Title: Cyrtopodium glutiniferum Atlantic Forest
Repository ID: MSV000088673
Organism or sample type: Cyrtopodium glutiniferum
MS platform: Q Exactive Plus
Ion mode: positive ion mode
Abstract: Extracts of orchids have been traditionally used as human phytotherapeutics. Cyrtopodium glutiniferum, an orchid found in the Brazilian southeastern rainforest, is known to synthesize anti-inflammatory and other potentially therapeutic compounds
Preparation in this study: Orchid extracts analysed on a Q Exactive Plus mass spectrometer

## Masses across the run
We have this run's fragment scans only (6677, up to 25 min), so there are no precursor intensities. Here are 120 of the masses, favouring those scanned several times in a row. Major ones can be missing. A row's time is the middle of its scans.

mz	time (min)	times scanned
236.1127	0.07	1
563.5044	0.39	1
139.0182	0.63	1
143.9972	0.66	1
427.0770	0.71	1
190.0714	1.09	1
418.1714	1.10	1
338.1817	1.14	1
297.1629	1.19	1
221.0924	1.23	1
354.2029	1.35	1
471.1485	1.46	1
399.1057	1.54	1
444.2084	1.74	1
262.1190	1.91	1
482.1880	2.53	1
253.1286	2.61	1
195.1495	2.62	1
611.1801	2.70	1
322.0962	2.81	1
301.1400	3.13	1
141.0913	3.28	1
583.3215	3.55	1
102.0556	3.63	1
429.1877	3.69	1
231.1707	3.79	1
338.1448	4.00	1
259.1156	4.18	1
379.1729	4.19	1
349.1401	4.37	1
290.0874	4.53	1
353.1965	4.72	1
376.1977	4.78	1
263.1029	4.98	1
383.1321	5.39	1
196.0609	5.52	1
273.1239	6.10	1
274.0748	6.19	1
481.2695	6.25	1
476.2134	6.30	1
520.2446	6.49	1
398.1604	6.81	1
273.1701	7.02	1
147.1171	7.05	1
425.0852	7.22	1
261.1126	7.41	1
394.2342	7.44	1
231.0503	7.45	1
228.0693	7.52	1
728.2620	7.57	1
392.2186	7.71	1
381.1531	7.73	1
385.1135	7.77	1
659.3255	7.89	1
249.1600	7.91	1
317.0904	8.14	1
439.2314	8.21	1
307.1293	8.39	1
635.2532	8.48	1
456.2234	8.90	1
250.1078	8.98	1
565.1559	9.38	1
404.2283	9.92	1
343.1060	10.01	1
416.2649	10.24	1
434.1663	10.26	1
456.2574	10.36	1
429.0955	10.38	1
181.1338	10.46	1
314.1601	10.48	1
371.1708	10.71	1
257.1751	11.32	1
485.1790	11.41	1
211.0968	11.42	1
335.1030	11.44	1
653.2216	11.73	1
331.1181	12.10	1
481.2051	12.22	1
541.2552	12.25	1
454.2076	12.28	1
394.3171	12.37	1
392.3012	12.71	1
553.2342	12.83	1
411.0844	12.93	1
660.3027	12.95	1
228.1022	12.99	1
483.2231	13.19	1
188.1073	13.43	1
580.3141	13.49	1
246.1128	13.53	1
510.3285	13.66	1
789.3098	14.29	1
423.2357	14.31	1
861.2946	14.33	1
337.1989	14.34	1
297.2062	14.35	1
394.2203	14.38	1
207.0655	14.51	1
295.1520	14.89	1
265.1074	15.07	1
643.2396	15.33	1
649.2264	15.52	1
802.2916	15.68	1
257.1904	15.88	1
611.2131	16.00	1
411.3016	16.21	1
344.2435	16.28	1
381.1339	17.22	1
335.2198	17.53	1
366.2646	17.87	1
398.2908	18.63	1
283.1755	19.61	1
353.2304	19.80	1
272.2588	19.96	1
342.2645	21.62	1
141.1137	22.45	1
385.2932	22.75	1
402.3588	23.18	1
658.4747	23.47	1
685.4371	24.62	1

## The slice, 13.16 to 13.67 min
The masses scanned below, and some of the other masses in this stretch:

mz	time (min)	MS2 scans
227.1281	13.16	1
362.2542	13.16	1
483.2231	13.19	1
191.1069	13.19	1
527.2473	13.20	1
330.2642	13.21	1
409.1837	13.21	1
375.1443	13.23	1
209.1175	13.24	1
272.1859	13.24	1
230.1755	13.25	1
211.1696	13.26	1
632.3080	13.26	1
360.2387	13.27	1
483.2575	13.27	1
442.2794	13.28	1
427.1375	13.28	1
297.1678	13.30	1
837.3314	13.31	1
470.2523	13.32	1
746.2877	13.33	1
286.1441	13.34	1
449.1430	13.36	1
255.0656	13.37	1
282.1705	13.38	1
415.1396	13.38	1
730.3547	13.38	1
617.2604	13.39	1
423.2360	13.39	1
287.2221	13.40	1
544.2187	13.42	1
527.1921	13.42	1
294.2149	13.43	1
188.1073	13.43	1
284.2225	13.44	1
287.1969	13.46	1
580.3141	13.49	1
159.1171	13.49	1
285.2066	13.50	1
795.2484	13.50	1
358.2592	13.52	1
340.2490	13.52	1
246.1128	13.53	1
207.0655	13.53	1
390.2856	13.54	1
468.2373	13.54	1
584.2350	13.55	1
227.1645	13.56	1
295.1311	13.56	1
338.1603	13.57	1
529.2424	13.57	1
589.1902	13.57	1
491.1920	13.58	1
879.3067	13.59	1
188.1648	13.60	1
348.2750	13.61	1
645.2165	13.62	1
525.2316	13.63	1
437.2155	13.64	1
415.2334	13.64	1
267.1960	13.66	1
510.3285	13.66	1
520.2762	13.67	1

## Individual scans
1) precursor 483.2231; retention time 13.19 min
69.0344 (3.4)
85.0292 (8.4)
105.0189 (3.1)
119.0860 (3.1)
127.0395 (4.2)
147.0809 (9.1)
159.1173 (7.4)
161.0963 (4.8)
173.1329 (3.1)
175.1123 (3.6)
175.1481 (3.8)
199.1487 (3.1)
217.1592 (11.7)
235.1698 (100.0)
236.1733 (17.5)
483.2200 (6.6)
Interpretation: Composition C24H35O10+; not identified further. Estimated probability 0.97. Likely class: Prenol lipids.
Peak formulas, by exact mass:
- 483.2200: C24H35O10+ precursor
- 235.1698: C15H23O2+
- 217.1592: C15H21O+
- 161.0963: C11H13O+
- 159.1173: C12H15+
- 147.0809: C10H11O+
- 127.0395: C6H7O3+
- 85.0292: C4H5O2+

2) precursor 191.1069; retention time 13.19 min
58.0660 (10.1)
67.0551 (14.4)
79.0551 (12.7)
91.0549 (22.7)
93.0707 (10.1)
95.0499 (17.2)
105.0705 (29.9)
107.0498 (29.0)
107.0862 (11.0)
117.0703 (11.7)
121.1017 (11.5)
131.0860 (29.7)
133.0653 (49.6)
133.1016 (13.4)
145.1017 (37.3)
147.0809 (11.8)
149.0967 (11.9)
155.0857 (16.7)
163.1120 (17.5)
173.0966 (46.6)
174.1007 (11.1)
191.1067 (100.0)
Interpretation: Composition C12H15O2+; not identified further. Estimated probability 1.00.
Peak formulas, by exact mass:
- 191.1067: C12H15O2+ precursor
- 173.0966: C12H13O+ loss of H2O
- 163.1120: C11H15O+ loss of CO
- 155.0857: C12H11+ loss of 2 H2O
- 149.0967: C10H13O+ loss of C2H2O
- 147.0809: C10H11O+ loss of C2H4O
- 145.1017: C11H13+ loss of CH2O2
- 133.1016: C10H13+ loss of C2H2O2
- 133.0653: C9H9O+ loss of C3H6O
- 131.0860: C10H11+ loss of C2H4O2
- 121.1017: C9H13+ loss of C3H2O2
- 117.0703: C9H9+ loss of C3H6O2
- 107.0862: C8H11+ loss of C4H4O2
- 107.0498: C7H7O+ loss of C5H8O
- 105.0705: C8H9+ loss of C4H6O2
- 95.0499: C6H7O+ loss of C6H8O
- 93.0707: C7H9+ loss of C5H6O2
- 91.0549: C7H7+
- 79.0551: C6H7+
- 67.0551: C5H7+

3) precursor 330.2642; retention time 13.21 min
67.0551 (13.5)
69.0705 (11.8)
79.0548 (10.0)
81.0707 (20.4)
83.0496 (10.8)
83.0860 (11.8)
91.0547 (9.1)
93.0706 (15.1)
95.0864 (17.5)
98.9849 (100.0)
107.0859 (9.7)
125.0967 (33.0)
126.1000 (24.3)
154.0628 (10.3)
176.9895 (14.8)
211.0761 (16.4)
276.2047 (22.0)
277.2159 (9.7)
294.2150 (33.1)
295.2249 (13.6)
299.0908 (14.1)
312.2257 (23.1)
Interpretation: Likely formula C18H32O4 ([M+NH4]+, ion C18H36NO4+). Much of the strong signal is not assigned to this ion.

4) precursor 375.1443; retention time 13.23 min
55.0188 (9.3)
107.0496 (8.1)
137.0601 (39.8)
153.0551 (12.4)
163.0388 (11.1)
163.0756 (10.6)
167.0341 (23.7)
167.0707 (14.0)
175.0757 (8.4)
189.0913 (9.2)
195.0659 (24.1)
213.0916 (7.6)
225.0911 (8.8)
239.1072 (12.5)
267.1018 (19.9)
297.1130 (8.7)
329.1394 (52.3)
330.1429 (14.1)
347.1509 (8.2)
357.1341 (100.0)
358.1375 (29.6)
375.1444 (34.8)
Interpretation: Likely formula C20H22O7 ([M+H]+, ion C20H23O7+). Estimated probability 0.95.
Peak formulas, by exact mass:
- 375.1444: C20H23O7+ precursor
- 347.1509: C19H23O6+ loss of CO
- 329.1394: C19H21O5+ loss of CH2O2
- 297.1130: C18H17O4+ loss of C2H6O3
- 239.1072: C16H15O2+
- 213.0916: C14H13O2+
- 195.0659: C10H11O4+
- 189.0913: C12H13O2+
- 175.0757: C11H11O2+
- 167.0707: C9H11O3+
- 167.0341: C8H7O4+
- 163.0756: C10H11O2+
- 153.0551: C8H9O3+
- 137.0601: C8H9O2+
- 107.0496: C7H7O+
- 55.0188: C3H3O+
Possible structures for C20H22O7 [M+H]+ (probability):
- Nortrachelogenin, COc1cc(CC2COC(=O)C2(O)Cc2ccc(O)c(OC)c2)ccc1O, p=20%
- thujaplicatin, COc1cc(CC2COC(=O)C2Cc2cc(O)c(O)c(OC)c2)ccc1O, p=3%
- something else, p=77%

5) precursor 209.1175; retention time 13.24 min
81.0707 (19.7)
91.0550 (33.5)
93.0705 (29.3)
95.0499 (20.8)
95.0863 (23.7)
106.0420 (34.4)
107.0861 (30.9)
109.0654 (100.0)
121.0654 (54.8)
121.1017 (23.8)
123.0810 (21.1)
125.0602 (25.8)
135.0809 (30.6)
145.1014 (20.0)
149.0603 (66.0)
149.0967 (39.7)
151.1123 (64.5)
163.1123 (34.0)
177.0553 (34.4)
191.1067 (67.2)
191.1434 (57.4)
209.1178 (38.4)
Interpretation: Likely formula C12H16O3 ([M+H]+, ion C12H17O3+). Estimated probability 0.71.
Peak formulas, by exact mass:
- 209.1178: C12H17O3+ precursor
- 163.1123: C11H15O+ loss of CH2O2
- 151.1123: C10H15O+ loss of C2H2O2
- 149.0967: C10H13O+ loss of C2H4O2
- 149.0603: C9H9O2+ loss of C3H8O
- 145.1014: C11H13+ loss of CH2O2 + H2O
- 135.0809: C9H11O+ loss of C3H6O2
- 125.0602: C7H9O2+ loss of C5H8O
- 123.0810: C8H11O+ loss of C4H6O2
- 121.1017: C9H13+ loss of C3H4O3
- 121.0654: C8H9O+ loss of C4H8O2
- 109.0654: C7H9O+
- 107.0861: C8H11+
- 106.0420: C7H6O+•
- 95.0863: C7H11+
- 95.0499: C6H7O+
- 93.0705: C7H9+
- 91.0550: C7H7+
- 81.0707: C6H9+

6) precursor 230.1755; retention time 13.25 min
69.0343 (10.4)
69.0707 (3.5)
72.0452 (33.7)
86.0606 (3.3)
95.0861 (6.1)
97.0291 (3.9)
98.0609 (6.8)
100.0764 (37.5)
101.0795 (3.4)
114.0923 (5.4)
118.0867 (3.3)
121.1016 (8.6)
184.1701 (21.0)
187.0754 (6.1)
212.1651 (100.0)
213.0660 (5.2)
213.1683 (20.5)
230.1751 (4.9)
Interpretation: Likely formula C12H23NO3 ([M+H]+, ion C12H24NO3+). Estimated probability 0.99.
Peak formulas, by exact mass:
- 230.1751: C12H24NO3+ precursor
- 212.1651: C12H22NO2+ loss of H2O
- 184.1701: C11H22NO+ loss of CH2O2
- 121.1016: C9H13+
- 114.0923: C6H12NO+
- 100.0764: C5H10NO+
- 98.0609: C5H8NO+
- 95.0861: C7H11+
- 72.0452: C3H6NO+
- 69.0343: C4H5O+
Possible structures for C12H23NO3 [M+H]+ (probability):
- 10-(dimethylamino)-10-oxodecanoic acid, CN(C)C(=O)CCCCCCCCC(=O)O (in silico), p=21%
- something else, p=79%

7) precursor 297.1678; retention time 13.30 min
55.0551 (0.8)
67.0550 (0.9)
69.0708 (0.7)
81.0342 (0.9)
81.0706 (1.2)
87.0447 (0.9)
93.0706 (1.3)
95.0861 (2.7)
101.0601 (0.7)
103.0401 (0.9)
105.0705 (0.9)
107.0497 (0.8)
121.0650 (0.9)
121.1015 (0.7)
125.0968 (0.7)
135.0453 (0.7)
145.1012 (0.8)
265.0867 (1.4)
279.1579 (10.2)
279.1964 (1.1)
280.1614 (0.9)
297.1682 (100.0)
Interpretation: Best ion formula, uncertain: C14H26NaO5+. Estimated probability 0.57.
Peak formulas, by exact mass:
- 297.1682: C14H26NaO5+ precursor
- 279.1579: C14H24NaO4+ loss of H2O
- 145.1012: C11H13+
- 135.0453: C8H7O2+
- 125.0968: C8H13O+
- 121.1015: C9H13+
- 121.0650: C8H9O+
- 107.0497: C7H7O+
- 105.0705: C8H9+
- 103.0401: C4H7O3+
- 101.0601: C5H9O2+
- 95.0861: C7H11+
- 93.0706: C7H9+
- 87.0447: C4H7O2+
- 81.0706: C6H9+
- 81.0342: C5H5O+
- 69.0708: C5H9+
- 67.0550: C5H7+
- 55.0551: C4H7+

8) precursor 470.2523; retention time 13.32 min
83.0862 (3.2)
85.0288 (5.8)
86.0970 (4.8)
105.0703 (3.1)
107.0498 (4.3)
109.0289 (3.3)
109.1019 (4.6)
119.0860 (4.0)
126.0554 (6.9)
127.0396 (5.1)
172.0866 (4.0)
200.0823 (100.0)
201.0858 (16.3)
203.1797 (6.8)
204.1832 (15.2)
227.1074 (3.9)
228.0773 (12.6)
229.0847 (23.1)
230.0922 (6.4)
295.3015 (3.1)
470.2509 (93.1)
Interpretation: By mass alone: 127.0396 C6H7O3+, 126.0554 C6H8NO2+, 85.0288 C4H5O2+. No confident formula. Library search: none.

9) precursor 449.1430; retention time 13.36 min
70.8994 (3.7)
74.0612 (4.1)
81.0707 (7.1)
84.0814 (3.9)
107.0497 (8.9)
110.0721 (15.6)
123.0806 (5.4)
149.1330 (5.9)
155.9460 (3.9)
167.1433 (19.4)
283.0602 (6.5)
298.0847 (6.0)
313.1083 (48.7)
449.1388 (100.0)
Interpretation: By mass alone: 149.1330 C11H17+, 110.0721 C5H8N3+, 107.0497 C7H7O+, 84.0814 C5H10N+, 81.0707 C6H9+. No confident formula. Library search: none.

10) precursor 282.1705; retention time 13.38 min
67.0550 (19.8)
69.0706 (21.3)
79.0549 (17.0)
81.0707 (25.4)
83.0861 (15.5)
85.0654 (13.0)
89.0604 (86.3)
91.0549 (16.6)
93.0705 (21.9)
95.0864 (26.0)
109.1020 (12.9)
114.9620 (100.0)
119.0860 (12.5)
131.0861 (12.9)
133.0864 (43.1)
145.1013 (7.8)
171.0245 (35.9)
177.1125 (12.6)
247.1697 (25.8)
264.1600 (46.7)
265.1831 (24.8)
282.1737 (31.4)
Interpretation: Composition C15H24NO4+; not identified further. Estimated probability 1.00.
Peak formulas, by exact mass:
- 282.1737: C15H24NO4+ precursor
- 264.1600: C15H22NO3+ loss of H2O
- 145.1013: C11H13+
- 131.0861: C10H11+
- 119.0860: C9H11+
- 109.1020: C8H13+
- 95.0864: C7H11+
- 93.0705: C7H9+
- 91.0549: C7H7+
- 85.0654: C5H9O+
- 83.0861: C6H11+
- 81.0707: C6H9+
- 79.0549: C6H7+
- 69.0706: C5H9+
- 67.0550: C5H7+

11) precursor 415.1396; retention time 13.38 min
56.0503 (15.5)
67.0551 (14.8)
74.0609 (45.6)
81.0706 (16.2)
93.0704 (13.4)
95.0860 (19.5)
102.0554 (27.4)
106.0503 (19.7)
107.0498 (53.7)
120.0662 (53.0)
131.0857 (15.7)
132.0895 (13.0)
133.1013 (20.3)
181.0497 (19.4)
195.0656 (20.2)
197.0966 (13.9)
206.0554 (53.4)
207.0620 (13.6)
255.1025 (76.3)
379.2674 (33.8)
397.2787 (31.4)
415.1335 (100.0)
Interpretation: By mass alone: 120.0662 C4H10NO3+, 107.0498 C7H7O+, 106.0503 C3H8NO3+, 102.0554 C4H8NO2+, 95.0860 C7H11+, 93.0704 C7H9+, 81.0706 C6H9+, 74.0609 C3H8NO+, 67.0551 C5H7+, 56.0503 C3H6N+. No confident formula. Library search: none.

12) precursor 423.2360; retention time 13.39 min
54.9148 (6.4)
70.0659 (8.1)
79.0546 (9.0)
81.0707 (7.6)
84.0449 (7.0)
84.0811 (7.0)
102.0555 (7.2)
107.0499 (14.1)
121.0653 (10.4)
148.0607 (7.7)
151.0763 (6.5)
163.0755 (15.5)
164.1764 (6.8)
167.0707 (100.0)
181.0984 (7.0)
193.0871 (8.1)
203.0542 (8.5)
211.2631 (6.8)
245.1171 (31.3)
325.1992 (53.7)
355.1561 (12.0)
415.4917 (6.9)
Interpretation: By mass alone: 151.0763 C9H11O2+, 121.0653 C8H9O+, 107.0499 C7H7O+, 102.0555 C4H8NO2+, 84.0811 C5H10N+, 84.0449 C4H6NO+, 81.0707 C6H9+, 79.0546 C6H7+, 70.0659 C4H8N+. No confident formula. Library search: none.

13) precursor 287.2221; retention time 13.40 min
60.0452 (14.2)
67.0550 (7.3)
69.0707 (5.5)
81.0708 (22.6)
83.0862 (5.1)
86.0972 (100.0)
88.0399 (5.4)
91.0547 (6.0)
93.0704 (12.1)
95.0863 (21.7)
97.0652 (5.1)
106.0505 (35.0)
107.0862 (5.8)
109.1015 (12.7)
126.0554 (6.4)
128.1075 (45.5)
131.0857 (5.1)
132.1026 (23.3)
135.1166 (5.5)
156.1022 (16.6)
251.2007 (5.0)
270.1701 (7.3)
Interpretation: By mass alone: 109.1015 C8H13+, 97.0652 C6H9O+, 95.0863 C7H11+, 86.0972 C5H12N+, 83.0862 C6H11+, 81.0708 C6H9+, 69.0707 C5H9+, 67.0550 C5H7+, 60.0452 C2H6NO+. No confident formula. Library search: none.

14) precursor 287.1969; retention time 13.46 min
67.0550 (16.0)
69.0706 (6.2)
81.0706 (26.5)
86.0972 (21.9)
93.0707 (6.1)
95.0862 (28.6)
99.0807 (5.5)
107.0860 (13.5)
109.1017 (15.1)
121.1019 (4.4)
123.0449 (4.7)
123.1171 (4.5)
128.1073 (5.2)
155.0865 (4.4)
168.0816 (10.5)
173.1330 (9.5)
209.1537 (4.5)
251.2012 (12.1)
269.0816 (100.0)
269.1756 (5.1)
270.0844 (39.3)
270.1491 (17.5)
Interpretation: By mass alone: 128.1073 C7H14NO+, 109.1017 C8H13+, 107.0860 C8H11+, 99.0807 C6H11O+, 95.0862 C7H11+, 93.0707 C7H9+, 86.0972 C5H12N+, 81.0706 C6H9+, 69.0706 C5H9+, 67.0550 C5H7+. No confident formula. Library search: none.

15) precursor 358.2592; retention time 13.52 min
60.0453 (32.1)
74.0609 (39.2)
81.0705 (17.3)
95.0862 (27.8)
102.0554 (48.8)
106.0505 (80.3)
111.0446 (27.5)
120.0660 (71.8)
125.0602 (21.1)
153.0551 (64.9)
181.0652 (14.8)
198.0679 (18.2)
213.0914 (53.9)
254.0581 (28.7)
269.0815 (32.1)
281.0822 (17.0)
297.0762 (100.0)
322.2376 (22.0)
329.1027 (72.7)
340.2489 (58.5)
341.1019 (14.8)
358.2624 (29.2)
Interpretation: Likely formula C19H35NO5 ([M+H]+, ion C19H36NO5+). Estimated probability 0.98.
Peak formulas, by exact mass:
- 358.2624: C19H36NO5+ precursor
- 153.0551: C8H9O3+
- 125.0602: C7H9O2+
- 120.0660: C4H10NO3+
- 111.0446: C6H7O2+
- 106.0505: C3H8NO3+
- 102.0554: C4H8NO2+
- 95.0862: C7H11+
- 81.0705: C6H9+
- 74.0609: C3H8NO+
- 60.0453: C2H6NO+

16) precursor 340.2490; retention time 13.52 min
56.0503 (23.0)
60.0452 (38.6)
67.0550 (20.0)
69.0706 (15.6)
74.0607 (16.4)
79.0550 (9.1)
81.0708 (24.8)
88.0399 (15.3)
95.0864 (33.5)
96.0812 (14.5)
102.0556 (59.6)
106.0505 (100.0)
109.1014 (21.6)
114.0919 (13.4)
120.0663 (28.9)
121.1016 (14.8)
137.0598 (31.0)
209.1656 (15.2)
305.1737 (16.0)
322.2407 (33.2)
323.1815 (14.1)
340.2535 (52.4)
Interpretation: Comes out with scan 15, and together they fit one molecule, C19H35NO5, as [M+H]+ there and [M+H-H2O]+ here. Going by this scan only: Neutral losses: H2O to 322.2407. By mass alone: 121.1016 C9H13+, 120.0663 C4H10NO3+, 114.0919 C6H12NO+, 109.1014 C8H13+, 106.0505 C3H8NO3+, 102.0556 C4H8NO2+, 96.0812 C6H10N+, 95.0864 C7H11+, 88.0399 C3H6NO2+, 81.0708 C6H9+, 79.0550 C6H7+, 74.0607 C3H8NO+, 69.0706 C5H9+, 67.0550 C5H7+, 56.0503 C3H6N+. No confident formula. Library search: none.

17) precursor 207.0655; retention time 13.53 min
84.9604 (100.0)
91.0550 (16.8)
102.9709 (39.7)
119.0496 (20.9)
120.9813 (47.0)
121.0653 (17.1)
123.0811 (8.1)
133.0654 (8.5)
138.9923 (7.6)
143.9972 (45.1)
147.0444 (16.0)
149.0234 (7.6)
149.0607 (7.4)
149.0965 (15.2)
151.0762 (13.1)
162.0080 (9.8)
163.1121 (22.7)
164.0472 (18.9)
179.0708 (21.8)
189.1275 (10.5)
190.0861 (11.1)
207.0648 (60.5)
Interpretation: Composition C11H11O4+; not identified further. Much of the strong signal is not assigned to this ion.

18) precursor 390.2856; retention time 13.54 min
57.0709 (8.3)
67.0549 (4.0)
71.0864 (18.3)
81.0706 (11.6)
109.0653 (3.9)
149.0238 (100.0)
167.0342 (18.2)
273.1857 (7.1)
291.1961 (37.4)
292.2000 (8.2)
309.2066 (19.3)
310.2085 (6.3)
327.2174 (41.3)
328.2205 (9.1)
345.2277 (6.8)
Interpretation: Best ion formula, uncertain: C20H40NO6+. This spectrum alone may not be enough to confirm it. Estimated probability 0.56.
Peak formulas, by exact mass:
- 327.2174: C18H31O5+
- 291.1961: C18H27O3+
- 273.1857: C18H25O2+
- 167.0342: C8H7O4+
- 149.0238: C8H5O3+
- 81.0706: C6H9+
- 71.0864: C5H11+
- 67.0549: C5H7+
- 57.0709: C4H9+

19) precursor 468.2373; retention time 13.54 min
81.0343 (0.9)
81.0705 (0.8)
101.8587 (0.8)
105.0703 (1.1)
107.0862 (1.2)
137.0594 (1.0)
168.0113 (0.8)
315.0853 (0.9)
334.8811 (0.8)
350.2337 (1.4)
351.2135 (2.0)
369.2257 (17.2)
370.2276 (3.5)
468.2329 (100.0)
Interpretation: By mass alone: 107.0862 C8H11+, 105.0703 C8H9+, 81.0343 C5H5O+. No confident formula. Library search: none.

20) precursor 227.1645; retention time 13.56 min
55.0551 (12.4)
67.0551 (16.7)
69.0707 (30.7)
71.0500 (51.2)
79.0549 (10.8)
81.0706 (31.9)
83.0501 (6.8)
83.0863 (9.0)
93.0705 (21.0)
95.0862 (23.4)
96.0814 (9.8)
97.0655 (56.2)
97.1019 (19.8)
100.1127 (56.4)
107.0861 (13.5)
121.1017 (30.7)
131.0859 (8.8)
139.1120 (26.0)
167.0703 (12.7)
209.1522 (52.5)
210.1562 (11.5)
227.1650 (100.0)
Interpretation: Likely formula C13H22O3 ([M+H]+, ion C13H23O3+). Estimated probability 0.81.
Peak formulas, by exact mass:
- 227.1650: C13H23O3+ precursor
- 139.1120: C9H15O+ loss of C4H8O2
- 131.0859: C10H11+
- 121.1017: C9H13+
- 107.0861: C8H11+
- 97.1019: C7H13+
- 97.0655: C6H9O+
- 95.0862: C7H11+
- 93.0705: C7H9+
- 83.0863: C6H11+
- 83.0501: C5H7O+
- 81.0706: C6H9+
- 79.0549: C6H7+
- 71.0500: C4H7O+
- 69.0707: C5H9+
- 67.0551: C5H7+
- 55.0551: C4H7+

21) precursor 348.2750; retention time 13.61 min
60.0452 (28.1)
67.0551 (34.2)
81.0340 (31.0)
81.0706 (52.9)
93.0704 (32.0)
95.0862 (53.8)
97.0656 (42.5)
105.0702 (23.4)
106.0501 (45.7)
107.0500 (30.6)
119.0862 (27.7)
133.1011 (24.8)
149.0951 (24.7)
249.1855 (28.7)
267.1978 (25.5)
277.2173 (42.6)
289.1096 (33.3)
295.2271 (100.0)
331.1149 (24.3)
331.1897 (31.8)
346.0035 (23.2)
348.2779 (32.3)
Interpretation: Best ion formula, uncertain: C18H38NO5+. Estimated probability 0.70.
Peak formulas, by exact mass:
- 348.2779: C18H38NO5+ precursor
- 277.2173: C18H29O2+
- 267.1978: C16H27O3+
- 249.1855: C16H25O2+
- 133.1011: C10H13+
- 119.0862: C9H11+
- 107.0500: C7H7O+
- 106.0501: C3H8NO3+
- 105.0702: C8H9+
- 97.0656: C6H9O+
- 95.0862: C7H11+
- 93.0704: C7H9+
- 81.0706: C6H9+
- 81.0340: C5H5O+
- 67.0551: C5H7+
- 60.0452: C2H6NO+

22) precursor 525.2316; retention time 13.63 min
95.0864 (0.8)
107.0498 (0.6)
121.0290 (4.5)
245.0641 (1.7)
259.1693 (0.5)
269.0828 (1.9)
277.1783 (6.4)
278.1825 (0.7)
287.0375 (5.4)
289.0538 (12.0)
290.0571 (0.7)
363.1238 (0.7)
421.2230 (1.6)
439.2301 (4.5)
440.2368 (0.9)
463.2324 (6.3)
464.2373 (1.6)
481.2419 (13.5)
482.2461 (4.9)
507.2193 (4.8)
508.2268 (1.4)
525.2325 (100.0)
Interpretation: Likely formula C24H38O11 ([M+Na]+, ion C24H38NaO11+).

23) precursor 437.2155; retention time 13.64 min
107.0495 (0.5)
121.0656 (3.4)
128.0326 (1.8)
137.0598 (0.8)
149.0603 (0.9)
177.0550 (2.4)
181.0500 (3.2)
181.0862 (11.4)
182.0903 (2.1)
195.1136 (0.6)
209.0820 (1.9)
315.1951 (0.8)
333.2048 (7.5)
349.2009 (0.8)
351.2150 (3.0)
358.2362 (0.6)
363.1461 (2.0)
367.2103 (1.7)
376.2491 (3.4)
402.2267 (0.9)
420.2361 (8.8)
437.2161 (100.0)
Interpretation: Best ion formula, uncertain: C21H34NaO8+. Estimated probability 0.53.
Peak formulas, by exact mass:
- 437.2161: C21H34NaO8+ precursor
- 367.2103: C18H32NaO6+ loss of C3H2O2
- 349.2009: C18H30NaO5+ loss of C3H4O3
- 333.2048: C18H30NaO4+
- 315.1951: C18H28NaO3+
- 209.0820: C11H13O4+
- 181.0862: C10H13O3+
- 181.0500: C9H9O4+
- 177.0550: C10H9O3+
- 149.0603: C9H9O2+
- 137.0598: C8H9O2+
- 121.0656: C8H9O+
- 107.0495: C7H7O+

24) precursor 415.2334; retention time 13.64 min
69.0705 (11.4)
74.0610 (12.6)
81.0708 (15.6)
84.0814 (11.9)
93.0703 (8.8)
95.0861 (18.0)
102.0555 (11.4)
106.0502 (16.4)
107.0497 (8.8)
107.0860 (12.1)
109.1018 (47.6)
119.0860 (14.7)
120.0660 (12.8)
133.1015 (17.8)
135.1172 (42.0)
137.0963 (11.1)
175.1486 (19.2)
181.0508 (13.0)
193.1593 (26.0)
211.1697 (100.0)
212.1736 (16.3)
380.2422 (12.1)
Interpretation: By mass alone: 135.1172 C10H15+, 133.1015 C10H13+, 120.0660 C4H10NO3+, 119.0860 C9H11+, 109.1018 C8H13+, 107.0860 C8H11+, 107.0497 C7H7O+, 106.0502 C3H8NO3+, 102.0555 C4H8NO2+, 95.0861 C7H11+, 93.0703 C7H9+, 84.0814 C5H10N+, 81.0708 C6H9+, 69.0705 C5H9+. No confident formula. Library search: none.

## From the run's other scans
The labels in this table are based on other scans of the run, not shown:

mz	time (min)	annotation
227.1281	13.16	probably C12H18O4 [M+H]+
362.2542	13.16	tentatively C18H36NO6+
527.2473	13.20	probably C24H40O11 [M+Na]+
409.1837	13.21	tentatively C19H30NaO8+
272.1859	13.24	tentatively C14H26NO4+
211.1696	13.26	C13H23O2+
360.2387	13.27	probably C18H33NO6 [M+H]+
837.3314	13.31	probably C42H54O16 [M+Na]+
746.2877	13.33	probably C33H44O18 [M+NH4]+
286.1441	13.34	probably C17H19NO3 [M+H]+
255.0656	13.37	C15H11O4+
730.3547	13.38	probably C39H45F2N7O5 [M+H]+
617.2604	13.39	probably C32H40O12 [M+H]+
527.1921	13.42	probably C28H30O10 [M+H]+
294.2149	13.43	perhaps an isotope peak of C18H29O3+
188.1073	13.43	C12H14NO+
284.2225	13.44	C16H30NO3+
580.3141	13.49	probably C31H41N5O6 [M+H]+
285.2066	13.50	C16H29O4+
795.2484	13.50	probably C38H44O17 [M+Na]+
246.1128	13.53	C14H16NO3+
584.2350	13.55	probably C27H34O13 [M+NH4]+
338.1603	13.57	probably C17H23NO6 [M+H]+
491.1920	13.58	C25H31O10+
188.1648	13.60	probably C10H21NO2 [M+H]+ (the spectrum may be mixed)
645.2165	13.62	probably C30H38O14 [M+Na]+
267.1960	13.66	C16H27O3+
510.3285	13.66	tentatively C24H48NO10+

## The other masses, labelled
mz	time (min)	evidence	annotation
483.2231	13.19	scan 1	C24H35O10+
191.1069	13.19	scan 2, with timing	probably [M+H-2H2O]+ of the molecule that gives 227.1281 (C12H18O4)
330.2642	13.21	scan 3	probably C18H32O4 [M+NH4]+ (the spectrum may be mixed)
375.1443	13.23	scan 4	probably C20H22O7 [M+H]+
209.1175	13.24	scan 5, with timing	probably [M+H-H2O]+ of the molecule that gives 227.1281 (C12H18O4)
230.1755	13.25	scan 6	probably C12H23NO3 [M+H]+
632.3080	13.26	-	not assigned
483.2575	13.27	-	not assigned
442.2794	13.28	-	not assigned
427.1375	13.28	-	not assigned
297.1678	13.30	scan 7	tentatively C14H26NaO5+
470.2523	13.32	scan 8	not assigned
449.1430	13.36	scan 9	not assigned
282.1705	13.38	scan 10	C15H24NO4+
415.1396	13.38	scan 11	not assigned
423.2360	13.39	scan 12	not assigned
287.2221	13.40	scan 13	not assigned
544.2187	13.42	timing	probably [M+NH4]+ of the molecule that gives 527.1921 (C28H30O10)
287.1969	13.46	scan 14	not assigned
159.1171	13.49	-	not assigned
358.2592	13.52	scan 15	probably C19H35NO5 [M+H]+
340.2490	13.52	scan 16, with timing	probably [M+H-H2O]+ of the molecule that gives 358.2592 (C19H35NO5)
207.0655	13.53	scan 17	probably C11H11O4+ (the spectrum may be mixed)
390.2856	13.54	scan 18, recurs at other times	tentatively C20H40NO6+ (perhaps background, or a peak's tail)
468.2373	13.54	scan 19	not assigned
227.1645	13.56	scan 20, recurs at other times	probably C13H22O3 [M+H]+ (perhaps background, or a peak's tail)
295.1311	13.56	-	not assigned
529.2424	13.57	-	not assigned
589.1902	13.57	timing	probably [M+Na]+ of the molecule that gives 584.2350 (C27H34O13)
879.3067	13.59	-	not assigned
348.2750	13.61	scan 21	tentatively C18H38NO5+
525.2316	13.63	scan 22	probably C24H38O11 [M+Na]+
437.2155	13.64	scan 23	tentatively C21H34NaO8+
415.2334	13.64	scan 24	not assigned
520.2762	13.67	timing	probably [M+NH4]+ of the molecule that gives 525.2316 (C24H38O11)

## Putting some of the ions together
- At 13.16 min, 3 masses probably come from one molecule, C12H18O4: 227.1281 [M+H]+, 209.1175 [M+H-H2O]+ and 191.1069 [M+H-2H2O]+.
- At 13.42 min, 2 masses probably come from one molecule, C28H30O10: 527.1921 [M+H]+ and 544.2187 [M+NH4]+.
- At 13.52 min, 2 masses probably come from one molecule, C19H35NO5: 358.2592 [M+H]+ and 340.2490 [M+H-H2O]+.
- At 13.55 min, 2 masses probably come from one molecule, C27H34O13: 584.2350 [M+NH4]+ and 589.1902 [M+Na]+.
- At 13.63 min, 2 masses probably come from one molecule, C24H38O11: 525.2316 [M+Na]+ and 520.2762 [M+NH4]+.